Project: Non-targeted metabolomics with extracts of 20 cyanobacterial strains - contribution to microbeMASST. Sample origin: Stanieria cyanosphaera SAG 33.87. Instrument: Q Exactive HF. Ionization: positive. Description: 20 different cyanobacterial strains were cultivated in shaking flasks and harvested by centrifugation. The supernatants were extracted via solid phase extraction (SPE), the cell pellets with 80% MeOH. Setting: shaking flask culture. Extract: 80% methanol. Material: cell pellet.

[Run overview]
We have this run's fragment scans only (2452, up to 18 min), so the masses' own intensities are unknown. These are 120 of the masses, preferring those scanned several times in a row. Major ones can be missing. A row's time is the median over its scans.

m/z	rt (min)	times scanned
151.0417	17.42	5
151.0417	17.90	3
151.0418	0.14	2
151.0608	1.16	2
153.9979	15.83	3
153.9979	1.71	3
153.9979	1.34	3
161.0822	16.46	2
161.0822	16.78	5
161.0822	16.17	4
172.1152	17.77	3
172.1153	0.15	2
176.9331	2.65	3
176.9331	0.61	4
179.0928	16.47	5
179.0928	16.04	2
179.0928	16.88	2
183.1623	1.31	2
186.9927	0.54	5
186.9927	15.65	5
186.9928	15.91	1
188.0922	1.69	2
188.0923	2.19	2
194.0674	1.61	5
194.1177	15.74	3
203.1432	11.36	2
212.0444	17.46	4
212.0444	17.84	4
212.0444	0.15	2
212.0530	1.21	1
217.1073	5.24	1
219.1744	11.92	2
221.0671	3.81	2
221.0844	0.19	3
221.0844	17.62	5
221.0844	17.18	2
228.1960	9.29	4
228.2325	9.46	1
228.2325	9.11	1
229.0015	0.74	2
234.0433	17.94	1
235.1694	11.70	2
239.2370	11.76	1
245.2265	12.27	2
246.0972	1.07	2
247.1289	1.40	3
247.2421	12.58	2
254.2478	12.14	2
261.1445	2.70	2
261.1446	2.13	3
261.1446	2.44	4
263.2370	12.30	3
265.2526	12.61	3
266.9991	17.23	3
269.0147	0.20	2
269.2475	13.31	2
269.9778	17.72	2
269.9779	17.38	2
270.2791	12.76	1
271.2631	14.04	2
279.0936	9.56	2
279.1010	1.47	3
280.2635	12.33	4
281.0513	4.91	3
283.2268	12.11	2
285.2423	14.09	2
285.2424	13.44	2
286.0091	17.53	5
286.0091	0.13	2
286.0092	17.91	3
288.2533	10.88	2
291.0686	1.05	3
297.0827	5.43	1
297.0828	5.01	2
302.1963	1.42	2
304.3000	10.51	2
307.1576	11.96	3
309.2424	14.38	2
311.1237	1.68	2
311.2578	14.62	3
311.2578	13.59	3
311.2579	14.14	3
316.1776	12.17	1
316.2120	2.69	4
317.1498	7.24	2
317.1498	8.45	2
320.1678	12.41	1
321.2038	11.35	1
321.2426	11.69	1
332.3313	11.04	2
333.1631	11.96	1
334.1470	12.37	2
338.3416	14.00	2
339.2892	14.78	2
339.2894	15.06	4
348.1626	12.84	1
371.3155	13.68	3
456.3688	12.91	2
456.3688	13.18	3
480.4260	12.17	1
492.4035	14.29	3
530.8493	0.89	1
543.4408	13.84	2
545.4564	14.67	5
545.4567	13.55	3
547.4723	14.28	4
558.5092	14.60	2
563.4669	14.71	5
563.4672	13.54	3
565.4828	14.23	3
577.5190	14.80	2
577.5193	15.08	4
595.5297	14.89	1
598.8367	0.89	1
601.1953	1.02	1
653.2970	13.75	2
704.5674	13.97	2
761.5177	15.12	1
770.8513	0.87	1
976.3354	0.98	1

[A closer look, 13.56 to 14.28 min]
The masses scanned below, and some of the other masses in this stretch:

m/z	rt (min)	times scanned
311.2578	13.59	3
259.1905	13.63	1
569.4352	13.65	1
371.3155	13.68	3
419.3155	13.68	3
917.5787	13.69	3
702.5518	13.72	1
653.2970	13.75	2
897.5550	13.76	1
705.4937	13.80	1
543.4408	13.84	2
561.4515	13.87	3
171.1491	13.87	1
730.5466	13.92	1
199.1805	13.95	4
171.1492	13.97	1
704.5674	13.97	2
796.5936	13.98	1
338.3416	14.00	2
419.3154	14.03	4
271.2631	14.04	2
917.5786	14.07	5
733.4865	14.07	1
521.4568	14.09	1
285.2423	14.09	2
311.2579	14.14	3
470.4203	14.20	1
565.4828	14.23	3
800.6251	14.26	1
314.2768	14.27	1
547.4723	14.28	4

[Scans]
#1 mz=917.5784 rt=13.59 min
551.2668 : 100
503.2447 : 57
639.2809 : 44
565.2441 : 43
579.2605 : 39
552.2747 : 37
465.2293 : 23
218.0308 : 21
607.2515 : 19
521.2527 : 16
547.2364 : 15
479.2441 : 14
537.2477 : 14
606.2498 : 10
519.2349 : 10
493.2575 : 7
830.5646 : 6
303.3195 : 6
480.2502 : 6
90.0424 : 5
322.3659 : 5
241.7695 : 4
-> Best ion formula, uncertain: C56H77N4O7+. Confidence 0.54.
Peak assignments:
  218.0308 = C7H8NO7+
  479.2441 = C29H35O6+
  521.2527 = C29H35N3O6+•
  537.2477 = C29H35N3O7+•
  547.2364 = C33H31N4O4+
  551.2668 = C33H35N4O4+
  579.2605 = C34H35N4O5+
  606.2498 = C37H36NO7+
Candidates for C56H76N4O7 [M+H]+, with the chance of each:
  C=Cc1c(C)c2cc3nc(c4c5nc(cc6[nH]c(cc1[nH]2)c(C)c6CC)C(C)=C5C(=O)OC4(OC)C(=O)OC)C(CCC(=O)OCC=C(C)CCCC(C)CCCC(C)CCCC(C)C)C3C (0.27)
  C=Cc1c2[nH]c(c1C)C=C1N=C(C(=C(O)C(=O)OC)C3=NC(=CC4=NC(=C2)C(C)=C4CC)C(C)=C3C(=O)OC)C(CCC(=O)OCC=C(C)CCCC(C)CCCC(C)CCCC(C)C)C1C (0.04)
  other (0.69)

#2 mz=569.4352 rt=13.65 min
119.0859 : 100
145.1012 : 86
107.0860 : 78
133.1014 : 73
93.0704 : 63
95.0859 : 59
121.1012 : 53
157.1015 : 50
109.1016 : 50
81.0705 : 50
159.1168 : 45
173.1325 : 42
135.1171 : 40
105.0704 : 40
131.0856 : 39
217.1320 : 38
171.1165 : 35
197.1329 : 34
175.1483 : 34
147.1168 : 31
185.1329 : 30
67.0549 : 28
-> C40H56O2, [M+H]+: Zeaxanthin or an isomer (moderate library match). C1(C)=C(C=CC(C)=CC=CC(C)=CC=CC=C(C)C=CC=C(C)C=CC2=C(C)CC(O)CC2(C)C)C(C)(C)CC(O)C1.
Peak assignments:
  93.0704 = C7H9+
  95.0859 = C7H11+
  105.0704 = C8H9+
  107.0860 = C8H11+
  109.1016 = C8H13+
  119.0859 = C9H11+
  121.1012 = C9H13+
  131.0856 = C10H11+
  133.1014 = C10H13+
  135.1171 = C10H15+
  145.1012 = C11H13+
  147.1168 = C11H15+
  157.1015 = C12H13+
  159.1168 = C12H15+
  171.1165 = C13H15+
  173.1325 = C13H17+
  175.1483 = C13H19+
  185.1329 = C14H17+
  197.1329 = C15H17+

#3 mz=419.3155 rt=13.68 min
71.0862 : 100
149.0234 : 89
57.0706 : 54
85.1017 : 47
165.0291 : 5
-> Small ions: 149.0234 C8H5O3+, 85.1017 C6H13+, 71.0862 C5H11+. Often a marker: 149.0234 (phthalate); isomers are possible. No formula scored well. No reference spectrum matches.

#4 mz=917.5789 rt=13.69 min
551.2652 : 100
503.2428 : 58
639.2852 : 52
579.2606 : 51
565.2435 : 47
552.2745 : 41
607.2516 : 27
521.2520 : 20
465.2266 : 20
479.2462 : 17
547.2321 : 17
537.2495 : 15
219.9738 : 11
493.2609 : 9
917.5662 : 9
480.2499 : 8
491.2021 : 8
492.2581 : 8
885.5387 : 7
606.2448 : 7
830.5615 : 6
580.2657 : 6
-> Best ion formula, uncertain: C56H77N4O7+. Confidence 0.54.
Peak assignments:
  465.2266 = C26H31N3O5+•
  479.2462 = C30H31N4O2+
  491.2021 = C36H27O2+
  503.2428 = C29H33N3O5+•
  537.2495 = C29H35N3O7+•
  547.2321 = C30H33N3O7+•
  551.2652 = C30H37N3O7+•
  579.2606 = C34H35N4O5+
  639.2852 = C36H39N4O7+
Candidates for C56H76N4O7 [M+H]+, with the chance of each:
  C=Cc1c(C)c2cc3nc(c4c5nc(cc6[nH]c(cc1[nH]2)c(C)c6CC)C(C)=C5C(=O)OC4(OC)C(=O)OC)C(CCC(=O)OCC=C(C)CCCC(C)CCCC(C)CCCC(C)C)C3C (0.27)
  C=Cc1c2[nH]c(c1C)C=C1N=C(C(=C(O)C(=O)OC)C3=NC(=CC4=NC(=C2)C(C)=C4CC)C(C)=C3C(=O)OC)C(CCC(=O)OCC=C(C)CCCC(C)CCCC(C)CCCC(C)C)C1C (0.04)
  other (0.69)

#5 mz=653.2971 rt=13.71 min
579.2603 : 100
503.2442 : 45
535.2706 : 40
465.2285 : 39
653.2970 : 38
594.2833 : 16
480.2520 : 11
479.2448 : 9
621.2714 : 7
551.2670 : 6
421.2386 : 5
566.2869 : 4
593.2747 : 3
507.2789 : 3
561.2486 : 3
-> Ion C37H41N4O7+, likely [M+H]+ of C37H40N4O7; structure open. Confidence 0.96.
Peak assignments:
  421.2386 = C27H33O4+
  551.2670 = C33H35N4O4+
  579.2603 = C34H35N4O5+ (C3H6O2 lost)
  621.2714 = C36H37N4O6+ (CH4O lost)
  653.2970 = C37H41N4O7+ (precursor)
Candidates for C37H40N4O7 [M+H]+, with the chance of each:
  C=Cc1c(C)c2cc3nc(c4c5nc(cc6[nH]c(cc1[nH]2)c(C)c6CC)C(C)=C5C(=O)OC4(OC)C(=O)OC)C(CCC(=O)OC)C3C (0.30)
  C=Cc1c2[nH]c(c1C)C=C1N=C(C(=C(O)C(=O)OC)C3=NC(=CC4=NC(=C2)C(C)=C4CC)C(C)=C3C(=O)OC)C(CCC(=O)OC)C1C (0.24)
  CCC1=C(C=O)c2cc3[nH]c(cc4nc(c5c6[nH]c(cc1n2)c(C)c6C(=O)C5(OC)C(=O)OC)C(CCC(=O)OC)C4C)c(C)c3CC (in silico) (0.03)
  other (0.43)

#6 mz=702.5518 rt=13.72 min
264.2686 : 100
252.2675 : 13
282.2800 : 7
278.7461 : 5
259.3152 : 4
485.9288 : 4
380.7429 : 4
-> Best ion formula, uncertain: C39H76NO9+. Confidence 0.83. Likely class: Sphingolipids.
Peak assignments:
  264.2686 = C18H34N+
  282.2800 = C18H36NO+

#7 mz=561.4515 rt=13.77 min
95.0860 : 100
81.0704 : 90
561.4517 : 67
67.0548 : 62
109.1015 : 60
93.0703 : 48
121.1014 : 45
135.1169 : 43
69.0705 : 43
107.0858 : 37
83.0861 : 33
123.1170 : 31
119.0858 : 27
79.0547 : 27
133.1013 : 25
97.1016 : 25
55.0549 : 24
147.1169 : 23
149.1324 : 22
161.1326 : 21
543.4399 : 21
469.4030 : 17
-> Ion C35H61O5+, likely [M+H]+ of C35H60O5; structure open. Confidence 0.91.
Peak assignments:
  55.0549 = C4H7+
  67.0548 = C5H7+
  69.0705 = C5H9+
  79.0547 = C6H7+
  81.0704 = C6H9+
  83.0861 = C6H11+
  93.0703 = C7H9+
  95.0860 = C7H11+
  97.1016 = C7H13+
  107.0858 = C8H11+
  109.1015 = C8H13+
  119.0858 = C9H11+
  121.1014 = C9H13+
  123.1170 = C9H15+
  133.1013 = C10H13+
  135.1169 = C10H15+
  147.1169 = C11H15+
  149.1324 = C11H17+
  161.1326 = C12H17+
  561.4517 = C35H61O5+ (precursor)

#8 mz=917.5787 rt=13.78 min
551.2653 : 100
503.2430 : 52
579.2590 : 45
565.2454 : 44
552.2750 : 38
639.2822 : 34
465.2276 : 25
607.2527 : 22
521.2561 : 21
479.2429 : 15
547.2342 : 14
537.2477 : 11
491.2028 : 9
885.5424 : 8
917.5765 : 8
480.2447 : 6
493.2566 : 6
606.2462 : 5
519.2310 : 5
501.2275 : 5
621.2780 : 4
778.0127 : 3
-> Best ion formula, uncertain: C56H77N4O7+. Confidence 0.54.
Peak assignments:
  491.2028 = C36H27O2+
  519.2310 = C33H31N2O4+
  537.2477 = C29H35N3O7+•
  547.2342 = C33H31N4O4+
  551.2653 = C33H35N4O4+
  565.2454 = C33H33N4O5+
  639.2822 = C36H39N4O7+
  917.5765 = C56H77N4O7+ (precursor)
Candidates for C56H76N4O7 [M+H]+, with the chance of each:
  C=Cc1c(C)c2cc3nc(c4c5nc(cc6[nH]c(cc1[nH]2)c(C)c6CC)C(C)=C5C(=O)OC4(OC)C(=O)OC)C(CCC(=O)OCC=C(C)CCCC(C)CCCC(C)CCCC(C)C)C3C (0.27)
  C=Cc1c2[nH]c(c1C)C=C1N=C(C(=C(O)C(=O)OC)C3=NC(=CC4=NC(=C2)C(C)=C4CC)C(C)=C3C(=O)OC)C(CCC(=O)OCC=C(C)CCCC(C)CCCC(C)CCCC(C)C)C1C (0.04)
  other (0.69)

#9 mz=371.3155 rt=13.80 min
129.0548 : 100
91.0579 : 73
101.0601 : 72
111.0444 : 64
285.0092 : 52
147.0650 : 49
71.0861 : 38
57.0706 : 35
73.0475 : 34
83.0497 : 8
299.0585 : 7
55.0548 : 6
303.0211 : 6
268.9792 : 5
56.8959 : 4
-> [M+H]+ of C22H42O4; best candidate, uncertain: Di(2-ethylhexyl) adipate, CCCCC(CC)COC(=O)CCCCC(=O)OCC(CC)CCCC. Confidence 0.61.
Peak assignments:
  55.0548 = C4H7+
  57.0706 = C4H9+
  71.0861 = C5H11+
  83.0497 = C5H7O+
  101.0601 = C5H9O2+
  111.0444 = C6H7O2+
  129.0548 = C6H9O3+
  147.0650 = C6H11O4+
Candidates for C22H42O4 [M+H]+, with the chance of each:
  Di(2-ethylhexyl) adipate, CCCCC(CC)COC(=O)CCCCC(=O)OCC(CC)CCCC (0.61)
  Dioctyl adipate, CCCCCCCCOC(=O)CCCCC(=O)OCCCCCCCC (0.13)
  other (0.26)

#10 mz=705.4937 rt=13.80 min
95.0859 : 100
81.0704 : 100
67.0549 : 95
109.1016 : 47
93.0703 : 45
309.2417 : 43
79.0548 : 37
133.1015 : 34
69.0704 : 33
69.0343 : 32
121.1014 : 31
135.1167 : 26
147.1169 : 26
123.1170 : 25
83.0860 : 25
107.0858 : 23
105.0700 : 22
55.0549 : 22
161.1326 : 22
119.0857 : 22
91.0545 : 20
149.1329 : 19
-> Best ion formula, uncertain: C41H69O9+. Confidence 0.52.
Peak assignments:
  55.0549 = C4H7+
  67.0549 = C5H7+
  69.0343 = C4H5O+
  69.0704 = C5H9+
  79.0548 = C6H7+
  81.0704 = C6H9+
  83.0860 = C6H11+
  91.0545 = C7H7+
  93.0703 = C7H9+
  95.0859 = C7H11+
  105.0700 = C8H9+
  107.0858 = C8H11+
  109.1016 = C8H13+
  119.0857 = C9H11+
  121.1014 = C9H13+
  123.1170 = C9H15+
  133.1015 = C10H13+
  135.1167 = C10H15+
  147.1169 = C11H15+
  149.1329 = C11H17+
  161.1326 = C12H17+

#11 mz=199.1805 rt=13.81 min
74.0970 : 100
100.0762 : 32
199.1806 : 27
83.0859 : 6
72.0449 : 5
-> Ion C11H23N2O+, likely [M+H]+ of C11H22N2O; structure open. Confidence 0.96. Likely class: Organic carbonic acids and derivatives.
Peak assignments:
  72.0449 = C3H6NO+
  74.0970 = C4H12N+
  83.0859 = C6H11+
  100.0762 = C5H10NO+ (C6H13N lost)
  199.1806 = C11H23N2O+ (precursor)
Candidates for C11H22N2O [M+H]+, with the chance of each:
  3-cyclohexyl-1,1-diethylurea, CCN(CC)C(=O)NC1CCCCC1 (0.20)
  other (0.80)

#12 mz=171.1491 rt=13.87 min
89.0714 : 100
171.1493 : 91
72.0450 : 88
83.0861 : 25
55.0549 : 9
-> Ion C9H19N2O+, likely [M+H]+ of C9H18N2O; structure open. Confidence 0.91.
Peak assignments:
  55.0549 = C4H7+
  72.0450 = C3H6NO+ (C6H13N lost)
  83.0861 = C6H11+ (C3H8N2O lost)
  89.0714 = C3H9N2O+ (C6H10 lost)
  171.1493 = C9H19N2O+ (precursor)
Candidates for C9H18N2O [M+H]+, with the chance of each:
  3-Cyclohexyl-1,1-dimethylurea, CN(C)C(=O)NC1CCCCC1 (0.28)
  other (0.72)

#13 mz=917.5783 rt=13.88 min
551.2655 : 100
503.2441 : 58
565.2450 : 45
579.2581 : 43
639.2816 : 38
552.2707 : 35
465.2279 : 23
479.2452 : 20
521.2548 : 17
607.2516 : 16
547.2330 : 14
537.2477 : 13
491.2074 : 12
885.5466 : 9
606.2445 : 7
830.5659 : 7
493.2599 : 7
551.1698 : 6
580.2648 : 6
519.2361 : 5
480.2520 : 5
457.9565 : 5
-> Best ion formula, uncertain: C56H77N4O7+. Confidence 0.54.
Peak assignments:
  465.2279 = C28H33O6+
  491.2074 = C29H31O7+
  503.2441 = C31H35O6+
  537.2477 = C29H35N3O7+•
  547.2330 = C30H33N3O7+•
  551.2655 = C33H35N4O4+
  565.2450 = C33H33N4O5+
  639.2816 = C36H39N4O7+
Candidates for C56H76N4O7 [M+H]+, with the chance of each:
  C=Cc1c(C)c2cc3nc(c4c5nc(cc6[nH]c(cc1[nH]2)c(C)c6CC)C(C)=C5C(=O)OC4(OC)C(=O)OC)C(CCC(=O)OCC=C(C)CCCC(C)CCCC(C)CCCC(C)C)C3C (0.27)
  C=Cc1c2[nH]c(c1C)C=C1N=C(C(=C(O)C(=O)OC)C3=NC(=CC4=NC(=C2)C(C)=C4CC)C(C)=C3C(=O)OC)C(CCC(=O)OCC=C(C)CCCC(C)CCCC(C)CCCC(C)C)C1C (0.04)
  other (0.69)

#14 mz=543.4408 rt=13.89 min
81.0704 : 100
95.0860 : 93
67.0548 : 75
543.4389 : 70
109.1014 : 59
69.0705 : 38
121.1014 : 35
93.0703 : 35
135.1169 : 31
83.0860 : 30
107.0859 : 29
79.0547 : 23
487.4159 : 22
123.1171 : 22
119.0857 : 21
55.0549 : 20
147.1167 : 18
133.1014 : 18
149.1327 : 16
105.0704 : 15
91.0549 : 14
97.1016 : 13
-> Elutes with scan 7, and the two masses fit one molecule, C35H60O5, as [M+H]+ there and [M+H-H2O]+ here. That would make the ion C35H59O4+.
Peak assignments:
  55.0549 = C4H7+
  67.0548 = C5H7+
  69.0705 = C5H9+
  79.0547 = C6H7+
  81.0704 = C6H9+
  83.0860 = C6H11+
  91.0549 = C7H7+
  93.0703 = C7H9+
  95.0860 = C7H11+
  97.1016 = C7H13+
  105.0704 = C8H9+
  107.0859 = C8H11+
  109.1014 = C8H13+
  119.0857 = C9H11+
  121.1014 = C9H13+
  123.1171 = C9H15+
  133.1014 = C10H13+
  135.1169 = C10H15+
  147.1167 = C11H15+
  149.1327 = C11H17+
  543.4389 = C35H59O4+ (precursor)

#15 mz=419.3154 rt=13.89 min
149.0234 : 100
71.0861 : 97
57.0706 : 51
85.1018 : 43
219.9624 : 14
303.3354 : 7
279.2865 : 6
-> Small ions: 149.0234 C8H5O3+, 85.1018 C6H13+, 71.0861 C5H11+. Often a marker: 149.0234 (phthalate); isomers are possible. No formula scored well. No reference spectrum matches.

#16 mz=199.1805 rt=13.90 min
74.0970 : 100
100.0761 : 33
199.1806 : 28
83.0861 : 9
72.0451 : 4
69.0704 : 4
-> Ion C11H23N2O+, likely [M+H]+ of C11H22N2O; structure open. Confidence 0.96.
Peak assignments:
  72.0451 = C3H6NO+
  74.0970 = C4H12N+
  83.0861 = C6H11+
  100.0761 = C5H10NO+ (C6H13N lost)
  199.1806 = C11H23N2O+ (precursor)
Candidates for C11H22N2O [M+H]+, with the chance of each:
  3-cyclohexyl-1,1-diethylurea, CCN(CC)C(=O)NC1CCCCC1 (0.20)
  other (0.80)

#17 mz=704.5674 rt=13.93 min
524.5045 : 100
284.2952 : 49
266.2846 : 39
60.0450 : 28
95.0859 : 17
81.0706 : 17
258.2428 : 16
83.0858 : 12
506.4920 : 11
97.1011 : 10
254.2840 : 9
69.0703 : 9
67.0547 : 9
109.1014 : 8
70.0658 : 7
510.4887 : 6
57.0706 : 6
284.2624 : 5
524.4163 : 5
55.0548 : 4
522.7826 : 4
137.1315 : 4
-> A weak lead: HexCer 33:0;O3, C39H77NO9, [M+H]+. Confidence 0.60.
Peak assignments:
  55.0548 = C4H7+
  57.0706 = C4H9+
  60.0450 = C2H6NO+
  67.0547 = C5H7+
  69.0703 = C5H9+
  70.0658 = C4H8N+
  81.0706 = C6H9+
  83.0858 = C6H11+
  95.0859 = C7H11+
  97.1011 = C7H13+
  109.1014 = C8H13+
  258.2428 = C15H32NO2+
  266.2846 = C18H36N+
  284.2952 = C18H38NO+
  510.4887 = C32H64NO3+
  524.4163 = C27H58NO8+
  524.5045 = C33H66NO3+

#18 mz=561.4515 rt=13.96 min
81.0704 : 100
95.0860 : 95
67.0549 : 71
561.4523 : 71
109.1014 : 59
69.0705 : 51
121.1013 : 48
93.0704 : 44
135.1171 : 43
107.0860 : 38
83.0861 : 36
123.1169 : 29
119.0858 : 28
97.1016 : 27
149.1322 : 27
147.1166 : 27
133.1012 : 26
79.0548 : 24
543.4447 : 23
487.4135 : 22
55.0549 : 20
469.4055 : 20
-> Ion C35H61O5+, likely [M+H]+ of C35H60O5; structure open. Confidence 0.91.
Peak assignments:
  55.0549 = C4H7+
  67.0549 = C5H7+
  69.0705 = C5H9+
  79.0548 = C6H7+
  81.0704 = C6H9+
  83.0861 = C6H11+
  93.0704 = C7H9+
  95.0860 = C7H11+
  97.1016 = C7H13+
  107.0860 = C8H11+
  109.1014 = C8H13+
  119.0858 = C9H11+
  121.1013 = C9H13+
  123.1169 = C9H15+
  133.1012 = C10H13+
  135.1171 = C10H15+
  147.1166 = C11H15+
  149.1322 = C11H17+
  469.4055 = C32H53O2+ (C3H8O3 lost)
  561.4523 = C35H61O5+ (precursor)

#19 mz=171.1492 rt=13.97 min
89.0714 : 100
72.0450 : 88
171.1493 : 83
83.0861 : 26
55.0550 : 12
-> Ion C9H19N2O+, likely [M+H]+ of C9H18N2O; structure open. Confidence 0.91.
Peak assignments:
  55.0550 = C4H7+
  72.0450 = C3H6NO+ (C6H13N lost)
  83.0861 = C6H11+ (C3H8N2O lost)
  89.0714 = C3H9N2O+ (C6H10 lost)
  171.1493 = C9H19N2O+ (precursor)
Candidates for C9H18N2O [M+H]+, with the chance of each:
  3-Cyclohexyl-1,1-dimethylurea, CN(C)C(=O)NC1CCCCC1 (0.28)
  other (0.72)

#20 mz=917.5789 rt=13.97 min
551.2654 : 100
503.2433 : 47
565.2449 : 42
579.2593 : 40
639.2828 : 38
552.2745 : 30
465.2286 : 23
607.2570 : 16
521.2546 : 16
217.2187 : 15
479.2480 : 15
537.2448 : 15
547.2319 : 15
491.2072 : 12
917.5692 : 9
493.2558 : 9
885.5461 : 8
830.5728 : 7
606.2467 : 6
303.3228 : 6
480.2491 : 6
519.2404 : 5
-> Best ion formula, uncertain: C56H77N4O7+. Confidence 0.54.
Peak assignments:
  479.2480 = C32H33NO3+•
  491.2072 = C29H31O7+
  521.2546 = C31H37O7+
  547.2319 = C30H33N3O7+•
  551.2654 = C33H35N4O4+
  552.2745 = C33H36N4O4+•
  565.2449 = C33H33N4O5+
  607.2570 = C35H35N4O6+
  639.2828 = C36H39N4O7+
Candidates for C56H76N4O7 [M+H]+, with the chance of each:
  C=Cc1c(C)c2cc3nc(c4c5nc(cc6[nH]c(cc1[nH]2)c(C)c6CC)C(C)=C5C(=O)OC4(OC)C(=O)OC)C(CCC(=O)OCC=C(C)CCCC(C)CCCC(C)CCCC(C)C)C3C (0.27)
  C=Cc1c2[nH]c(c1C)C=C1N=C(C(=C(O)C(=O)OC)C3=NC(=CC4=NC(=C2)C(C)=C4CC)C(C)=C3C(=O)OC)C(CCC(=O)OCC=C(C)CCCC(C)CCCC(C)CCCC(C)C)C1C (0.04)
  other (0.69)

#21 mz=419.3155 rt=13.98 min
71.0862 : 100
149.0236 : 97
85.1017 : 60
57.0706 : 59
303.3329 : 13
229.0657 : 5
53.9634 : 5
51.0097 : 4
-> Formula only (level 4): C26H42O4, [M+H]+.
Peak assignments:
  57.0706 = C4H9+
  71.0862 = C5H11+
  85.1017 = C6H13+
  149.0236 = C8H5O3+

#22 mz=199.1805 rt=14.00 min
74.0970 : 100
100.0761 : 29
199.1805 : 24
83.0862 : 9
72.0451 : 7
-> Ion C11H23N2O+, likely [M+H]+ of C11H22N2O; structure open. Confidence 0.96. Likely class: Organic carbonic acids and derivatives.
Peak assignments:
  72.0451 = C3H6NO+
  74.0970 = C4H12N+
  83.0862 = C6H11+
  100.0761 = C5H10NO+ (C6H13N lost)
  199.1805 = C11H23N2O+ (precursor)
Candidates for C11H22N2O [M+H]+, with the chance of each:
  3-cyclohexyl-1,1-diethylurea, CCN(CC)C(=O)NC1CCCCC1 (0.20)
  other (0.80)

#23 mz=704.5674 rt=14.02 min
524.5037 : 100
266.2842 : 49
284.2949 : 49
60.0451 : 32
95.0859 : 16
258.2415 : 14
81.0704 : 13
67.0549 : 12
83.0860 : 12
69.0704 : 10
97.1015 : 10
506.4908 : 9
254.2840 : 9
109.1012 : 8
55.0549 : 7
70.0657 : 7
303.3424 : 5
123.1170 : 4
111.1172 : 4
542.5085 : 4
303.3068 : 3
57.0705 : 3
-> The ion is C39H78NO9+. Confidence 1.00.
Peak assignments:
  55.0549 = C4H7+
  60.0451 = C2H6NO+
  67.0549 = C5H7+
  69.0704 = C5H9+
  70.0657 = C4H8N+
  81.0704 = C6H9+
  83.0860 = C6H11+
  95.0859 = C7H11+
  97.1015 = C7H13+
  109.1012 = C8H13+
  111.1172 = C8H15+
  123.1170 = C9H15+
  254.2840 = C17H36N+
  266.2842 = C18H36N+
  284.2949 = C18H38NO+

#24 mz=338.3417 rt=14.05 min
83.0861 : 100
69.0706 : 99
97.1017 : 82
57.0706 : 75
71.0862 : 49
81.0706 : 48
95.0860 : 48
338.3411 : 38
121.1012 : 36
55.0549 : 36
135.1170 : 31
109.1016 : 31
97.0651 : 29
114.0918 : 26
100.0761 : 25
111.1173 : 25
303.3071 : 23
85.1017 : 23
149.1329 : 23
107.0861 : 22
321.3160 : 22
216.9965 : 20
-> Ion C22H44NO+, likely [M+H]+ of C22H43NO; structure open. Confidence 0.93. Likely class: Fatty Acyls.
Peak assignments:
  55.0549 = C4H7+
  57.0706 = C4H9+
  69.0706 = C5H9+
  71.0862 = C5H11+
  81.0706 = C6H9+
  83.0861 = C6H11+
  85.1017 = C6H13+
  95.0860 = C7H11+
  97.0651 = C6H9O+
  97.1017 = C7H13+
  100.0761 = C5H10NO+
  107.0861 = C8H11+
  109.1016 = C8H13+
  111.1173 = C8H15+
  114.0918 = C6H12NO+
  121.1012 = C9H13+
  135.1170 = C10H15+
  149.1329 = C11H17+
  321.3160 = C22H41O+ (NH3 lost)
  338.3411 = C22H44NO+ (precursor)

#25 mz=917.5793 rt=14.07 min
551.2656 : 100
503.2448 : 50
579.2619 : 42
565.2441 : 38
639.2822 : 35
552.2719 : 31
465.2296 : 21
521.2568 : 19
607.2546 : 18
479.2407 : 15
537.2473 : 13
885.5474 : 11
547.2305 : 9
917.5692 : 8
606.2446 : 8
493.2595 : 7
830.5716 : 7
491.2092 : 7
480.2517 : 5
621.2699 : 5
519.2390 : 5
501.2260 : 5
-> Best ion formula, uncertain: C56H77N4O7+. Confidence 0.54.
Peak assignments:
  480.2517 = C27H34N3O5+
  493.2595 = C30H37O6+
  519.2390 = C31H35O7+
  521.2568 = C32H33N4O3+
  537.2473 = C29H35N3O7+•
  551.2656 = C33H35N4O4+
  579.2619 = C34H35N4O5+
  639.2822 = C36H39N4O7+
Candidates for C56H76N4O7 [M+H]+, with the chance of each:
  C=Cc1c(C)c2cc3nc(c4c5nc(cc6[nH]c(cc1[nH]2)c(C)c6CC)C(C)=C5C(=O)OC4(OC)C(=O)OC)C(CCC(=O)OCC=C(C)CCCC(C)CCCC(C)CCCC(C)C)C3C (0.27)
  C=Cc1c2[nH]c(c1C)C=C1N=C(C(=C(O)C(=O)OC)C3=NC(=CC4=NC(=C2)C(C)=C4CC)C(C)=C3C(=O)OC)C(CCC(=O)OCC=C(C)CCCC(C)CCCC(C)CCCC(C)C)C1C (0.04)
  other (0.69)

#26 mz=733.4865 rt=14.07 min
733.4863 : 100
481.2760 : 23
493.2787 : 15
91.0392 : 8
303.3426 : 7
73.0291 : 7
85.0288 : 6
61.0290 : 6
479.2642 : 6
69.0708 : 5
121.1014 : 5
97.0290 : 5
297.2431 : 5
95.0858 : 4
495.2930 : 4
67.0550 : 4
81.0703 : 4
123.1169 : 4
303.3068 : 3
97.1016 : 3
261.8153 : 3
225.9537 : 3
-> Small ions: 123.1169 C9H15+, 121.1014 C9H13+, 97.1016 C7H13+, 97.0290 C5H5O2+, 95.0858 C7H11+, 91.0392 C3H7O3+, 85.0288 C4H5O2+, 81.0703 C6H9+, 73.0291 C3H5O2+, 61.0290 C2H5O2+. No formula scored well. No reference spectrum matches.

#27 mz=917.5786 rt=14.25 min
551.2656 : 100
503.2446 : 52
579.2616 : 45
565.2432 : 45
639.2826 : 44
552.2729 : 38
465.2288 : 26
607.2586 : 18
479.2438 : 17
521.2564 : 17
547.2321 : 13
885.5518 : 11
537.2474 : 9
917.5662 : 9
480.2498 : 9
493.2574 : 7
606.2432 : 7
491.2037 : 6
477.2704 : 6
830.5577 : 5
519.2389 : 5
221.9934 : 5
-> Best ion formula, uncertain: C56H77N4O7+. Confidence 0.54.
Peak assignments:
  479.2438 = C29H35O6+
  480.2498 = C27H34N3O5+
  519.2389 = C31H35O7+
  547.2321 = C30H33N3O7+•
  551.2656 = C33H35N4O4+
  552.2729 = C30H38N3O7+
  579.2616 = C34H35N4O5+
  639.2826 = C36H39N4O7+
Candidates for C56H76N4O7 [M+H]+, with the chance of each:
  C=Cc1c(C)c2cc3nc(c4c5nc(cc6[nH]c(cc1[nH]2)c(C)c6CC)C(C)=C5C(=O)OC4(OC)C(=O)OC)C(CCC(=O)OCC=C(C)CCCC(C)CCCC(C)CCCC(C)C)C3C (0.27)
  C=Cc1c2[nH]c(c1C)C=C1N=C(C(=C(O)C(=O)OC)C3=NC(=CC4=NC(=C2)C(C)=C4CC)C(C)=C3C(=O)OC)C(CCC(=O)OCC=C(C)CCCC(C)CCCC(C)CCCC(C)C)C1C (0.04)
  other (0.69)

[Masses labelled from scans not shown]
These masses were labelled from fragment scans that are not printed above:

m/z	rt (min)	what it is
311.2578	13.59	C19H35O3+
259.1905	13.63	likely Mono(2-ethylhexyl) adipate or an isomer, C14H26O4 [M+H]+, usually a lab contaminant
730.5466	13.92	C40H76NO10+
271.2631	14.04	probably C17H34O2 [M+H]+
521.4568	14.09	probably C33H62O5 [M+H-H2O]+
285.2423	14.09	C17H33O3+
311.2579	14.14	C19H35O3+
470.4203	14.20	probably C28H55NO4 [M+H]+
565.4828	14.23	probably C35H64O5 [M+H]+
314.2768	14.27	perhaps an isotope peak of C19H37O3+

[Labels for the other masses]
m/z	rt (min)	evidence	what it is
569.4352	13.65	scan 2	tentatively Zeaxanthin or an isomer, C40H56O2 [M+H]+
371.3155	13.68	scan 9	tentatively Di(2-ethylhexyl) adipate, C22H42O4 [M+H]+, usually a lab contaminant
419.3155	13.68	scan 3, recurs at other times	unknown (perhaps background, or a peak's tail)
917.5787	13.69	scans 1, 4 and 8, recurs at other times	tentatively C56H77N4O7+ (perhaps background, or a peak's tail)
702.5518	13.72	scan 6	tentatively C39H76NO9+
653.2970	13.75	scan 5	probably C37H40N4O7 [M+H]+
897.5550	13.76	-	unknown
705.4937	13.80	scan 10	tentatively C41H69O9+
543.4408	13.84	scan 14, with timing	probably [M+H-H2O]+ of the molecule that gives 561.4515 (C35H60O5)
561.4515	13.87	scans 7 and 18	probably C35H60O5 [M+H]+
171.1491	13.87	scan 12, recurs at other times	probably C9H18N2O [M+H]+ (perhaps background, or a peak's tail)
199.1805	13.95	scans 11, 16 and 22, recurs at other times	probably C11H22N2O [M+H]+ (perhaps background, or a peak's tail)
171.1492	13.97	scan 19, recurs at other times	probably C9H18N2O [M+H]+ (perhaps background, or a peak's tail)
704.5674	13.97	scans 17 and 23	tentatively HexCer 33:0;O3, C39H77NO9 [M+H]+
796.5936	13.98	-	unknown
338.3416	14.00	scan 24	probably C22H43NO [M+H]+
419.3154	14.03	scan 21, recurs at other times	probably C26H42O4 [M+H]+ (perhaps background, or a peak's tail)
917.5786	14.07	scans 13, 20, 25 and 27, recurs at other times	tentatively C56H77N4O7+ (perhaps background, or a peak's tail)
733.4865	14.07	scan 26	unknown
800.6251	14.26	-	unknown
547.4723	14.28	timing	probably [M+H-H2O]+ of the molecule that gives 565.4828 (C35H64O5)

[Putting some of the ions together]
- At 13.87 min, 2 masses probably come from one molecule, C35H60O5: 561.4515 [M+H]+ and 543.4408 [M+H-H2O]+.
- At 14.23 min, 2 masses probably come from one molecule, C35H64O5: 565.4828 [M+H]+ and 547.4723 [M+H-H2O]+.